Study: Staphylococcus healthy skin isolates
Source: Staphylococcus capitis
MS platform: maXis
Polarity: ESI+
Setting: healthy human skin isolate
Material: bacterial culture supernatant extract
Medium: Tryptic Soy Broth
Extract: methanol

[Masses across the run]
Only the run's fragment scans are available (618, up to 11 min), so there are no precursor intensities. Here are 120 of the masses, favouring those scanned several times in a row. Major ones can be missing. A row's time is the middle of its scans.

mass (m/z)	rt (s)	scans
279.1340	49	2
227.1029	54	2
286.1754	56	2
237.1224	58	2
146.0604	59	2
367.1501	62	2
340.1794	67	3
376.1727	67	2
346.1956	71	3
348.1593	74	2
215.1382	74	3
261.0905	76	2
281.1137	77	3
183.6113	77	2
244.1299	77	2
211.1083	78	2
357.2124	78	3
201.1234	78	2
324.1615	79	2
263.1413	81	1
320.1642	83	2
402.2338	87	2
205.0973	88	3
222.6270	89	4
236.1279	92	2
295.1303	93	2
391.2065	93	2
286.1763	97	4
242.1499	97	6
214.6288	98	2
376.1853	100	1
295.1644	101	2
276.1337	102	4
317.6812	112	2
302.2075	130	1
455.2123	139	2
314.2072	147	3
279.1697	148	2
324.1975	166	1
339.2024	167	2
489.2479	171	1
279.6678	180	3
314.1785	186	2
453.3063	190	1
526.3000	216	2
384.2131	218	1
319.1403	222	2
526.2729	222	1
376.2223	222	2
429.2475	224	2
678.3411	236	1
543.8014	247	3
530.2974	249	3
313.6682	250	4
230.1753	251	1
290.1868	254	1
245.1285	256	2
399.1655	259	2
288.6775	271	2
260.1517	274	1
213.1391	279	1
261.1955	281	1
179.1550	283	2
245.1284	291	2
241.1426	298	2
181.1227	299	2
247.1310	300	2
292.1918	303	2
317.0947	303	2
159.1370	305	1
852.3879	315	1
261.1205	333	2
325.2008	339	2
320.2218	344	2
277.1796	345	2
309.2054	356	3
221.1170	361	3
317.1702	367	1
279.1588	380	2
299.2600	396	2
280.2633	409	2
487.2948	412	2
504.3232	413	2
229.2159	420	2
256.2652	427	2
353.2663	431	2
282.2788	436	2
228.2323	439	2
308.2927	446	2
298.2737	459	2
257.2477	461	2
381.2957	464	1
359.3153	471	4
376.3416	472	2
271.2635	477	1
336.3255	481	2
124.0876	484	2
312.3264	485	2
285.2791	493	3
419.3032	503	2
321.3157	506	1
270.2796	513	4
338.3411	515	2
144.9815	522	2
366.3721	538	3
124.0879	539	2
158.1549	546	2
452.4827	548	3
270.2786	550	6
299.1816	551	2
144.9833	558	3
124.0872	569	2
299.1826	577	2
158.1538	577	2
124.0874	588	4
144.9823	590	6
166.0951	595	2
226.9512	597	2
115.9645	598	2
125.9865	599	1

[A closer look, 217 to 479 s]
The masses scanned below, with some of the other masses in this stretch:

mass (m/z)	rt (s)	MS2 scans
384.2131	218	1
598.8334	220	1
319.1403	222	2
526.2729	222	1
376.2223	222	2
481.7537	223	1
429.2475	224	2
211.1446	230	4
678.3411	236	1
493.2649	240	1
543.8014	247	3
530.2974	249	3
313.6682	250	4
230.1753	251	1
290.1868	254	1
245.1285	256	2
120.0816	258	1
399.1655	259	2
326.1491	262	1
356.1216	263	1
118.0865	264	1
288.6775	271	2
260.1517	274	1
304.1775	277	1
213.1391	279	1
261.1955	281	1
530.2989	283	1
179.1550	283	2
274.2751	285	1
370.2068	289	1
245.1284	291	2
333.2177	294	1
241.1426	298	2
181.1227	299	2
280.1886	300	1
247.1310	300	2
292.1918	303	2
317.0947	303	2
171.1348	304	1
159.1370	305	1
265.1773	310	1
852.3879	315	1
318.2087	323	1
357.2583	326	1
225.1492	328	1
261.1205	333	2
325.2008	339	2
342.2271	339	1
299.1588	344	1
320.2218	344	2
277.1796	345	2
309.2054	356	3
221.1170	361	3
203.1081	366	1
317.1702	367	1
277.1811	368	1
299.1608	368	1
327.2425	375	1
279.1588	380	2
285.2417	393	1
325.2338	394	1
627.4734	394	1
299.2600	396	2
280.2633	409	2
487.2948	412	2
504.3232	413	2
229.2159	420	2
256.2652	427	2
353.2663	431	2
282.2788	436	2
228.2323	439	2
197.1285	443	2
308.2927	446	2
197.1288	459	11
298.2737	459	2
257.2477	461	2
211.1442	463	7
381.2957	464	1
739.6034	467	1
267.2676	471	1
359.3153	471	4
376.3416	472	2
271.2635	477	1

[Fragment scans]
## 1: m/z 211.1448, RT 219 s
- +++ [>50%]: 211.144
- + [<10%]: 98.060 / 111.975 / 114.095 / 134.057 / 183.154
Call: Best ion formula, uncertain: C11H19N2O2+.

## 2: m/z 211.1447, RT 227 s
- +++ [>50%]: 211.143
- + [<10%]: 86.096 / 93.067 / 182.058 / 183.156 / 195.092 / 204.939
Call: The ion is C11H19N2O2+. A better scan would help confirm this.

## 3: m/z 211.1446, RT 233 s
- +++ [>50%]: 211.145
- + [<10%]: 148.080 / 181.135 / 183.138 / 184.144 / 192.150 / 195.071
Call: The ion is C11H19N2O2+. A better scan would help confirm this.

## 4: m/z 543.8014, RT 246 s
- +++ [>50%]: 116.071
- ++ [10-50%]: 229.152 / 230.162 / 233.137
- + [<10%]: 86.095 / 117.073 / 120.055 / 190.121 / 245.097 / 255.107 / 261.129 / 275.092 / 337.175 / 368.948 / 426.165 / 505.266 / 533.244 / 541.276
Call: Fragments with one fitting formula: 116.071 C5H10NO2+, 86.095 C5H12N+.

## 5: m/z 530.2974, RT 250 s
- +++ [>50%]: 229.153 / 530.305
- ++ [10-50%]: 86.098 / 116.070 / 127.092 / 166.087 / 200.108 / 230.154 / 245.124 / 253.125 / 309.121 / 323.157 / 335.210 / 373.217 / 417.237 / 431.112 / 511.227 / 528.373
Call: Fragments with one fitting formula: 116.070 C5H10NO2+, 86.098 C5H12N+.

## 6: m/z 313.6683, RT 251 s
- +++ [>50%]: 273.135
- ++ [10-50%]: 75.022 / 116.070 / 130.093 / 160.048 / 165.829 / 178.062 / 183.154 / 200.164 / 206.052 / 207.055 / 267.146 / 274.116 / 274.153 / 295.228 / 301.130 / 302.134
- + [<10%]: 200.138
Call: Unassigned.

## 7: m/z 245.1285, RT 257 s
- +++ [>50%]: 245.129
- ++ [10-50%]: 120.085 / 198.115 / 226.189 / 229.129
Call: Best ion formula, uncertain: C14H17N2O2+.

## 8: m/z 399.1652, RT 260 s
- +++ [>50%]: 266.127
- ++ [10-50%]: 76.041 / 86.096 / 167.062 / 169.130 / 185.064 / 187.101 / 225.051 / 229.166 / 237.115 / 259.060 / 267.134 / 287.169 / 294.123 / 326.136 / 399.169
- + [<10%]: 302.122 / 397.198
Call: Likely formula C20H22N4O5 ([M+H]+, ion C20H23N4O5+). A better scan would help confirm this. (p = 0.90).
Candidates for C20H22N4O5 [M+H]+, with the chance of each:
  18% CC(C)C(NC(=O)c1cc2c(cn1)[nH]c1ccccc12)C(=O)NC(CO)C(=O)O (in silico)
  82% something else
Annotated peaks:
  86.096 = C5H12N+
  167.062 = C11H7N2+
  225.051 = C9H9N2O5+
  237.115 = C14H13N4+
  259.060 = C14H11O5+
  266.127 = C16H16N3O+
  294.123 = C17H16N3O2+
  326.136 = C19H20NO4+ (loss of CH3N3O)
  399.169 = precursor

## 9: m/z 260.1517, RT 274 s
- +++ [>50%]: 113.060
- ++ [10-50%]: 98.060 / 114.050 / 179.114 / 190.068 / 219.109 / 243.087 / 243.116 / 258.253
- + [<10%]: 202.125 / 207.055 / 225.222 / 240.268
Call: Best ion formula, uncertain: C12H22NO5+. A better scan would help confirm this. (p = 0.75).
Candidates for C12H18O5 [M+NH4]+, with the chance of each:
  29% C=C(C)C(=O)OCCOCCOC(=O)C(=C)C
  71% something else
Annotated peaks:
  98.060 = C5H8NO+
  113.060 = C6H9O2+

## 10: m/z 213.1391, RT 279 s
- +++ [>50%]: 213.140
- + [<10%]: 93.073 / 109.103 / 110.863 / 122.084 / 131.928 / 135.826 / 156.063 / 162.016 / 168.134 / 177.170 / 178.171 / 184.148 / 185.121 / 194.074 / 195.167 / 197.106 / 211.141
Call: Best ion formula, uncertain: C14H17N2+. A better scan would help confirm this.

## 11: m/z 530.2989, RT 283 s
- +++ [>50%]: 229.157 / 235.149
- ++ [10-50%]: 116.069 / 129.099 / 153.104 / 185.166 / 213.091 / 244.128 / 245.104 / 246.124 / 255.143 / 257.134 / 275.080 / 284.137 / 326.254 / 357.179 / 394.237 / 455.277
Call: Fragments with one fitting formula: 153.104 C8H13N2O+, 116.069 C5H10NO2+.

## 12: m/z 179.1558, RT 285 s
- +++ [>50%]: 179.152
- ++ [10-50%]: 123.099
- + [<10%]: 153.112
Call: Best ion formula, uncertain: C11H19N2+. A better scan would help confirm this.

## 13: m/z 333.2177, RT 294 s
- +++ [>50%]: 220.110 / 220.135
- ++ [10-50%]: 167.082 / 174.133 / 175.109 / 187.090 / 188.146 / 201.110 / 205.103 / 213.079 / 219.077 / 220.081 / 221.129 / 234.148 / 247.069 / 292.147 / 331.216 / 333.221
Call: Likely formula C19H28N2O3 ([M+H]+, ion C19H29N2O3+). A better scan would help confirm this. (p = 0.73).
Annotated peaks:
  167.082 = C8H11N2O2+
  175.109 = C7H15N2O3+
  205.103 = C16H13+
  219.077 = C11H11N2O3+
  220.135 = C13H18NO2+
  221.129 = C12H17N2O2+
  234.148 = C14H20NO2+ (loss of C5H9NO)

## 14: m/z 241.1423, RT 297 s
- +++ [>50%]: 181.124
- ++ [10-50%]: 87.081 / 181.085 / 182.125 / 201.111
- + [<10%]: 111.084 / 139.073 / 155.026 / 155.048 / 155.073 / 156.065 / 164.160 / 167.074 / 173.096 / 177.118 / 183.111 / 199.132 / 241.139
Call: Best ion formula, uncertain: C13H21O4+. Another ion of the same compound would help confirm this. (p = 0.72).
Annotated peaks:
  87.081 = C5H11O+
  139.073 = C8H11O2+
  173.096 = C12H13O+
  181.085 = C10H13O3+ (loss of C3H8O)
  181.124 = C11H17O2+ (loss of C2H4O2)
  199.132 = C11H19O3+ (loss of C2H2O)
  201.111 = C10H17O4+ (loss of C3H4)

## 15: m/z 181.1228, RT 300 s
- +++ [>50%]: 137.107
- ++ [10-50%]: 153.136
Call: Best ion formula, uncertain: C11H17O2+. A better scan would help confirm this.

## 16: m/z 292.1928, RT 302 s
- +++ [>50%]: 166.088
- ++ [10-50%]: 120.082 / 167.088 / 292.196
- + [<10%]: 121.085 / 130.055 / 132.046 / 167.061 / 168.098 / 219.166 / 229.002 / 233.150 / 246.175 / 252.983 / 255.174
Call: Likely formula C17H25NO3 ([M+H]+, ion C17H26NO3+). A better scan would help confirm this. (p = 0.85).
Candidates for C17H25NO3 [M+H]+, with the chance of each:
  23% Phe-C8:0, CCCCCCCC(=O)NC(Cc1ccccc1)C(=O)O
  5% CC(C)CCCCC(=O)NC(Cc1ccccc1)C(=O)O (in silico)
  3% CCC(C)CCCC(=O)NC(Cc1ccccc1)C(=O)O (in silico)
  69% something else
Annotated peaks:
  120.082 = C8H10N+
  132.046 = C8H6NO+
  166.088 = C9H12NO2+

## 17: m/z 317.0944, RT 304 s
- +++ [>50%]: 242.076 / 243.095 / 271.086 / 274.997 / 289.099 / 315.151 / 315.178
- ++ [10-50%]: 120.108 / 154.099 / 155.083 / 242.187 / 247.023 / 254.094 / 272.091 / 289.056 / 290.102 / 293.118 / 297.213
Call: Best ion formula, uncertain: C19H13N2O3+. A better scan would help confirm this.

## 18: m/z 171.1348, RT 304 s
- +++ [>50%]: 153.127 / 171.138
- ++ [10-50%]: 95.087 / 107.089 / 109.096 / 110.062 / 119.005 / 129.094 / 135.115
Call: Not annotated.

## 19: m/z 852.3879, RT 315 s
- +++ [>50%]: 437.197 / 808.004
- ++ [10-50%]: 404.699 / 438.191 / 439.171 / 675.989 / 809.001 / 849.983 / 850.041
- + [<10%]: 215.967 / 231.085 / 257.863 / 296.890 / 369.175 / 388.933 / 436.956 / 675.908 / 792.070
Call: Best ion formula, uncertain: C48H60NaO12+. What was isolated is the M+1 isotope of that ion.

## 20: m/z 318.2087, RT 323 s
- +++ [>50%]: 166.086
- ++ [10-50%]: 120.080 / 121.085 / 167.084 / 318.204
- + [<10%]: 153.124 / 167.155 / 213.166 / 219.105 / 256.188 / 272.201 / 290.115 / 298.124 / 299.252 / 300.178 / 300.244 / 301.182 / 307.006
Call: Best ion formula, uncertain: C19H28NO3+. (p = 0.51).
Annotated peaks:
  120.080 = C8H10N+
  166.086 = C9H12NO2+
  167.084 = C13H11+
  213.166 = C16H21+
  272.201 = C18H26NO+ (loss of CH2O2)
  301.182 = C19H25O3+ (loss of NH3)
  318.204 = precursor

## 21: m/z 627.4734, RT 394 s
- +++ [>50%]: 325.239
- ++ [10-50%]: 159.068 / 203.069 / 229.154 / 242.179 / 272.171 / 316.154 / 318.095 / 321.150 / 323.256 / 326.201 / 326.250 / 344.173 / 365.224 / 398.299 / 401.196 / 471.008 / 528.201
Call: Best ion formula, uncertain: C34H68NaO8+. Another ion of the same compound would help confirm this.

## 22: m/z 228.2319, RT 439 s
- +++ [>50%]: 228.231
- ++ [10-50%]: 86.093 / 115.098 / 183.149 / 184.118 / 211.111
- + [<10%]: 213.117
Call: Best ion formula, uncertain: C14H30NO+. A better scan would help confirm this.

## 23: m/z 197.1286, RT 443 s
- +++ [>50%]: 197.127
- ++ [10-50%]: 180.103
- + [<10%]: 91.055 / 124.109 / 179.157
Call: Best ion formula, uncertain: C10H17N2O2+. (p = 0.54).
Candidates for C10H16N2O2 [M+H]+, with the chance of each:
  14% 2-amino-2-(1,2,4,5-tetramethylpyrrol-3-yl)acetic acid, Cc1c(C(N)C(=O)O)c(C)n(C)c1C
  86% something else
Annotated peaks:
  91.055 = C7H7+
  180.103 = C10H14NO2+ (loss of NH3)
  197.127 = precursor

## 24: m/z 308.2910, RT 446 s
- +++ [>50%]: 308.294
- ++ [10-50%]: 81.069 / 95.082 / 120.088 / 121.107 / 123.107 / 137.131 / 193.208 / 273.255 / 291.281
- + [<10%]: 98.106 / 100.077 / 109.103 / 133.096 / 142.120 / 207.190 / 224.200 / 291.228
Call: Best ion formula, uncertain: C20H38NO+. A better scan would help confirm this.

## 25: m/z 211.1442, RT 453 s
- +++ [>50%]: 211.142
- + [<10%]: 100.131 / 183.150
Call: Likely formula C11H18N2O2 ([M+H]+, ion C11H19N2O2+). (p = 0.86). Likely class: Carboxylic acids and derivatives. A better scan would help confirm this.
Candidates for C11H18N2O2 [M+H]+, with the chance of each:
  37% Cyclo(proline-leucine), CC(C)CC1NC(=O)C2CCCN2C1=O
  16% CCCCC1NC(=O)C2CCCN2C1=O
  47% something else
Annotated peaks:
  183.150 = C10H19N2O+ (loss of CO)
  211.142 = precursor

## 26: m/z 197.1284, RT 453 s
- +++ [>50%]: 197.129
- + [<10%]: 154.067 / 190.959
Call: Best ion formula, uncertain: C10H17N2O2+. A better scan would help confirm this.

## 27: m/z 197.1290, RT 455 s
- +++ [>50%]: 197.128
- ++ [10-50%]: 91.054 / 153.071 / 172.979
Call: Best ion formula, uncertain: C10H17N2O2+.

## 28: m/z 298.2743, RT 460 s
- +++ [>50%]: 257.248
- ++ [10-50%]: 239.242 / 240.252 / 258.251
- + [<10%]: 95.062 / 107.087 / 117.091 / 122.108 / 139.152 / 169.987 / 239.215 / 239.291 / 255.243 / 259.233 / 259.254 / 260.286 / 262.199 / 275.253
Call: Best ion formula, uncertain: C18H36NO2+. (p = 0.68).
Annotated peaks:
  107.087 = C8H11+
  117.091 = C6H13O2+
  257.248 = C16H33O2+ (loss of C2H3N)

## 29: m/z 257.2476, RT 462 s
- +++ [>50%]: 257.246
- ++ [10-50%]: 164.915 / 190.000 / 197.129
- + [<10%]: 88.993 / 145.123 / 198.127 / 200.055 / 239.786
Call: The ion is C16H33O2+. A better scan would help confirm this.

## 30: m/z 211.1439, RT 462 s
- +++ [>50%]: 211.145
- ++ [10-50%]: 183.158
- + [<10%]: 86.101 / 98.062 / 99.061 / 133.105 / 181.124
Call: Best ion formula, uncertain: C11H19N2O2+. A better scan would help confirm this.

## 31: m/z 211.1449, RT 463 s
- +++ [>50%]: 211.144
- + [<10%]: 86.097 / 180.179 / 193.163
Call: The ion is C11H19N2O2+. A better scan would help confirm this. (p = 0.93).
Annotated peaks:
  86.097 = C5H12N+
  211.144 = precursor

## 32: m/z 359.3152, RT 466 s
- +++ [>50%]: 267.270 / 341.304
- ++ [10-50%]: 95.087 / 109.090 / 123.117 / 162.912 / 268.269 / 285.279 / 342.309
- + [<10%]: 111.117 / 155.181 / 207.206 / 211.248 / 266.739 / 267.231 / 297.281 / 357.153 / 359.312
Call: A weak lead: MG 18:0, C21H42O4, [M+H]+. (p = 0.65).
Annotated peaks:
  95.087 = C7H11+
  111.117 = C8H15+
  123.117 = C9H15+
  267.270 = C18H35O+ (loss of C3H8O3)
  285.279 = C18H37O2+ (loss of C3H6O2)
  297.281 = C19H37O2+ (loss of C2H6O2)
  341.304 = C21H41O3+ (loss of H2O)
  359.312 = precursor

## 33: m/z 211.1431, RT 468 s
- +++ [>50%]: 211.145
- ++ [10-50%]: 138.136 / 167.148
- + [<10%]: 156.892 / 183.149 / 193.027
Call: Best ion formula, uncertain: C11H19N2O2+.

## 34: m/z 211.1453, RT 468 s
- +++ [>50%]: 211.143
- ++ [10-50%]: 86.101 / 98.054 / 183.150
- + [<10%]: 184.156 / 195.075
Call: The ion is C11H19N2O2+. A better scan would help confirm this.

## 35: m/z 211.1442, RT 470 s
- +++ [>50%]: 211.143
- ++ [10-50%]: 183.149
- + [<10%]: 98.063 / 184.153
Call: Likely formula C11H18N2O2 ([M+H]+, ion C11H19N2O2+). (p = 0.84). Likely class: Carboxylic acids and derivatives.
Candidates for C11H18N2O2 [M+H]+, with the chance of each:
  36% Cyclo(proline-leucine), CC(C)CC1NC(=O)C2CCCN2C1=O
  64% something else
Annotated peaks:
  183.149 = C10H19N2O+ (loss of CO)
  211.143 = precursor

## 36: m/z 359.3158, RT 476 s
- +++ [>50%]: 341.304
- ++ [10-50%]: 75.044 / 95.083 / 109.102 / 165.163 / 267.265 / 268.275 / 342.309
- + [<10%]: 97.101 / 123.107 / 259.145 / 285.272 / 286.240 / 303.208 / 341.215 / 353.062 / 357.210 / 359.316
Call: A weak lead: MG 18:0, C21H42O4, [M+H]+. (p = 0.65).
Annotated peaks:
  75.044 = C3H7O2+
  97.101 = C7H13+
  109.102 = C8H13+
  165.163 = C12H21+
  267.265 = C18H35O+ (loss of C3H8O3)
  341.304 = C21H41O3+ (loss of H2O)
  359.316 = precursor

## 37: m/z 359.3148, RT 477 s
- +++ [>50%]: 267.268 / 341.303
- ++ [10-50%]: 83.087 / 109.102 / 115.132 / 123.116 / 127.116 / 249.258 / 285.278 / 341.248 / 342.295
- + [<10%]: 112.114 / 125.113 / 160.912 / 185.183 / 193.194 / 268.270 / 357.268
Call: A weak lead: MG 18:0, C21H42O4, [M+H]+. (p = 0.66).
Annotated peaks:
  83.087 = C6H11+
  109.102 = C8H13+
  123.116 = C9H15+
  193.194 = C14H25+
  249.258 = C18H33+
  267.268 = C18H35O+ (loss of C3H8O3)
  285.278 = C18H37O2+ (loss of C3H6O2)
  341.303 = C21H41O3+ (loss of H2O)

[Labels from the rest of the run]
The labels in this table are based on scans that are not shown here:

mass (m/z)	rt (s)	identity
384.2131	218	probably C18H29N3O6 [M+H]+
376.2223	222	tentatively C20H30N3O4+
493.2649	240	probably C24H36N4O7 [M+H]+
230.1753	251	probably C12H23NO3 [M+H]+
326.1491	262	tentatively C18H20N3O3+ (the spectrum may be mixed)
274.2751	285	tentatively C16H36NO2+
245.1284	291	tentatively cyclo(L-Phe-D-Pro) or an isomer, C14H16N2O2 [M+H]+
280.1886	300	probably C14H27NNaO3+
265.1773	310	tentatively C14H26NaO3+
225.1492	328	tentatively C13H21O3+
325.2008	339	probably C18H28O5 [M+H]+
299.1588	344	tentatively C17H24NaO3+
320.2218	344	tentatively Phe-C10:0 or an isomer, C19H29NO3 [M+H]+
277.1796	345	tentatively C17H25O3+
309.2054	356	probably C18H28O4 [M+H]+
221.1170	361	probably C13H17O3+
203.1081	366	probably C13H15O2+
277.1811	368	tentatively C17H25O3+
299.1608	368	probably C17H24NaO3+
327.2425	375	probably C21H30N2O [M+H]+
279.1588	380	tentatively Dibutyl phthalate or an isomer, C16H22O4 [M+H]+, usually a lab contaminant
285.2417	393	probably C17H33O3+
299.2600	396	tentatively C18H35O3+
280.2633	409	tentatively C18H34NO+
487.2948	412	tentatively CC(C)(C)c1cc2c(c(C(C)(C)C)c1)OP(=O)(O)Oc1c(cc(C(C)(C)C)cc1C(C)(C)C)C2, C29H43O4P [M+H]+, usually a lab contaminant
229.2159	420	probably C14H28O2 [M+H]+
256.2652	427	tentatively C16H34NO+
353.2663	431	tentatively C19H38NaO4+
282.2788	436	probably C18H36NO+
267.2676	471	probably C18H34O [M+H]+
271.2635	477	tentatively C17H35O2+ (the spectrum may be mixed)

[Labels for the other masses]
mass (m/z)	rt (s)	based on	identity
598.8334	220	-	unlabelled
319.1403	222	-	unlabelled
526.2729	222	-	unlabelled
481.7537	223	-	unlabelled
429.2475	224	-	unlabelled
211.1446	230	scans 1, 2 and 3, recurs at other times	tentatively C11H19N2O2+ (perhaps background, or a peak's tail)
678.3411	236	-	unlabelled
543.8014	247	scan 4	unlabelled
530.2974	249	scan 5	unlabelled
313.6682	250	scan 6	unlabelled
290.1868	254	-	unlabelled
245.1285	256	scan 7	tentatively C14H17N2O2+
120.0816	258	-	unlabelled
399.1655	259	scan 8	probably C20H22N4O5 [M+H]+
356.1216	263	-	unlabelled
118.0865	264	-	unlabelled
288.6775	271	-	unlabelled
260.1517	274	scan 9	tentatively C12H22NO5+
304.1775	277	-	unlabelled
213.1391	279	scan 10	tentatively C14H17N2+
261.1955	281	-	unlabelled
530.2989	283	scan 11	unlabelled
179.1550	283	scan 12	tentatively C11H19N2+
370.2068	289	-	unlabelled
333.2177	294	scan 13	probably C19H28N2O3 [M+H]+
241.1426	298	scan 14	tentatively C13H21O4+
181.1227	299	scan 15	tentatively C11H17O2+
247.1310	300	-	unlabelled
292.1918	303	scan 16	probably C17H25NO3 [M+H]+
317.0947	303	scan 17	tentatively C19H13N2O3+
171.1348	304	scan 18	unlabelled
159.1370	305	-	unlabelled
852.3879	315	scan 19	perhaps an isotope peak of C48H60NaO12+
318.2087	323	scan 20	tentatively C19H28NO3+
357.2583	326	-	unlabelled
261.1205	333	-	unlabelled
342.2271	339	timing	probably [M+NH4]+ of the molecule that gives 325.2008 (C18H28O5)
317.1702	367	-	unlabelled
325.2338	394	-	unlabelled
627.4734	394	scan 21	tentatively C34H68NaO8+
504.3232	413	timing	probably [M+NH4]+ of the molecule that gives 487.2948 (C29H43O4P), usually a lab contaminant
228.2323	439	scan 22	tentatively C14H30NO+
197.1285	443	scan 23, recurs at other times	tentatively C10H17N2O2+ (perhaps background, or a peak's tail)
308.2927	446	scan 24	tentatively C20H38NO+
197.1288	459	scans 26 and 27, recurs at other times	tentatively C10H17N2O2+ (perhaps background, or a peak's tail)
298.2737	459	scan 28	tentatively C18H36NO2+
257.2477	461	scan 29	probably C16H33O2+
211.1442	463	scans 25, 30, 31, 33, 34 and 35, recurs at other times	probably C11H18N2O2 [M+H]+ (perhaps background, or a peak's tail)
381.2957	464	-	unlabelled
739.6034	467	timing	probably [2M+Na]+ of the molecule that gives 359.3153 (tentatively MG 18:0)
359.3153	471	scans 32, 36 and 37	tentatively MG 18:0, C21H42O4 [M+H]+
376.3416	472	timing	probably [M+NH4]+ of the molecule that gives 359.3153 (tentatively MG 18:0)

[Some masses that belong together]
- At 339 s, 2 masses probably come from one molecule, C18H28O5: 325.2008 [M+H]+ and 342.2271 [M+NH4]+.
- At 412 s, 2 masses probably come from one molecule, tentatively CC(C)(C)c1cc2c(c(C(C)(C)C)c1)OP(=O)(O)Oc1c(cc(C(C)(C)C)cc1C(C)(C)C)C2 (C29H43O4P), usually a lab contaminant: 487.2948 [M+H]+ and 504.3232 [M+NH4]+.
- At 471 s, 3 masses probably come from one molecule, tentatively MG 18:0 (C21H42O4): 359.3153 [M+H]+, 376.3416 [M+NH4]+ and 739.6034 [2M+Na]+.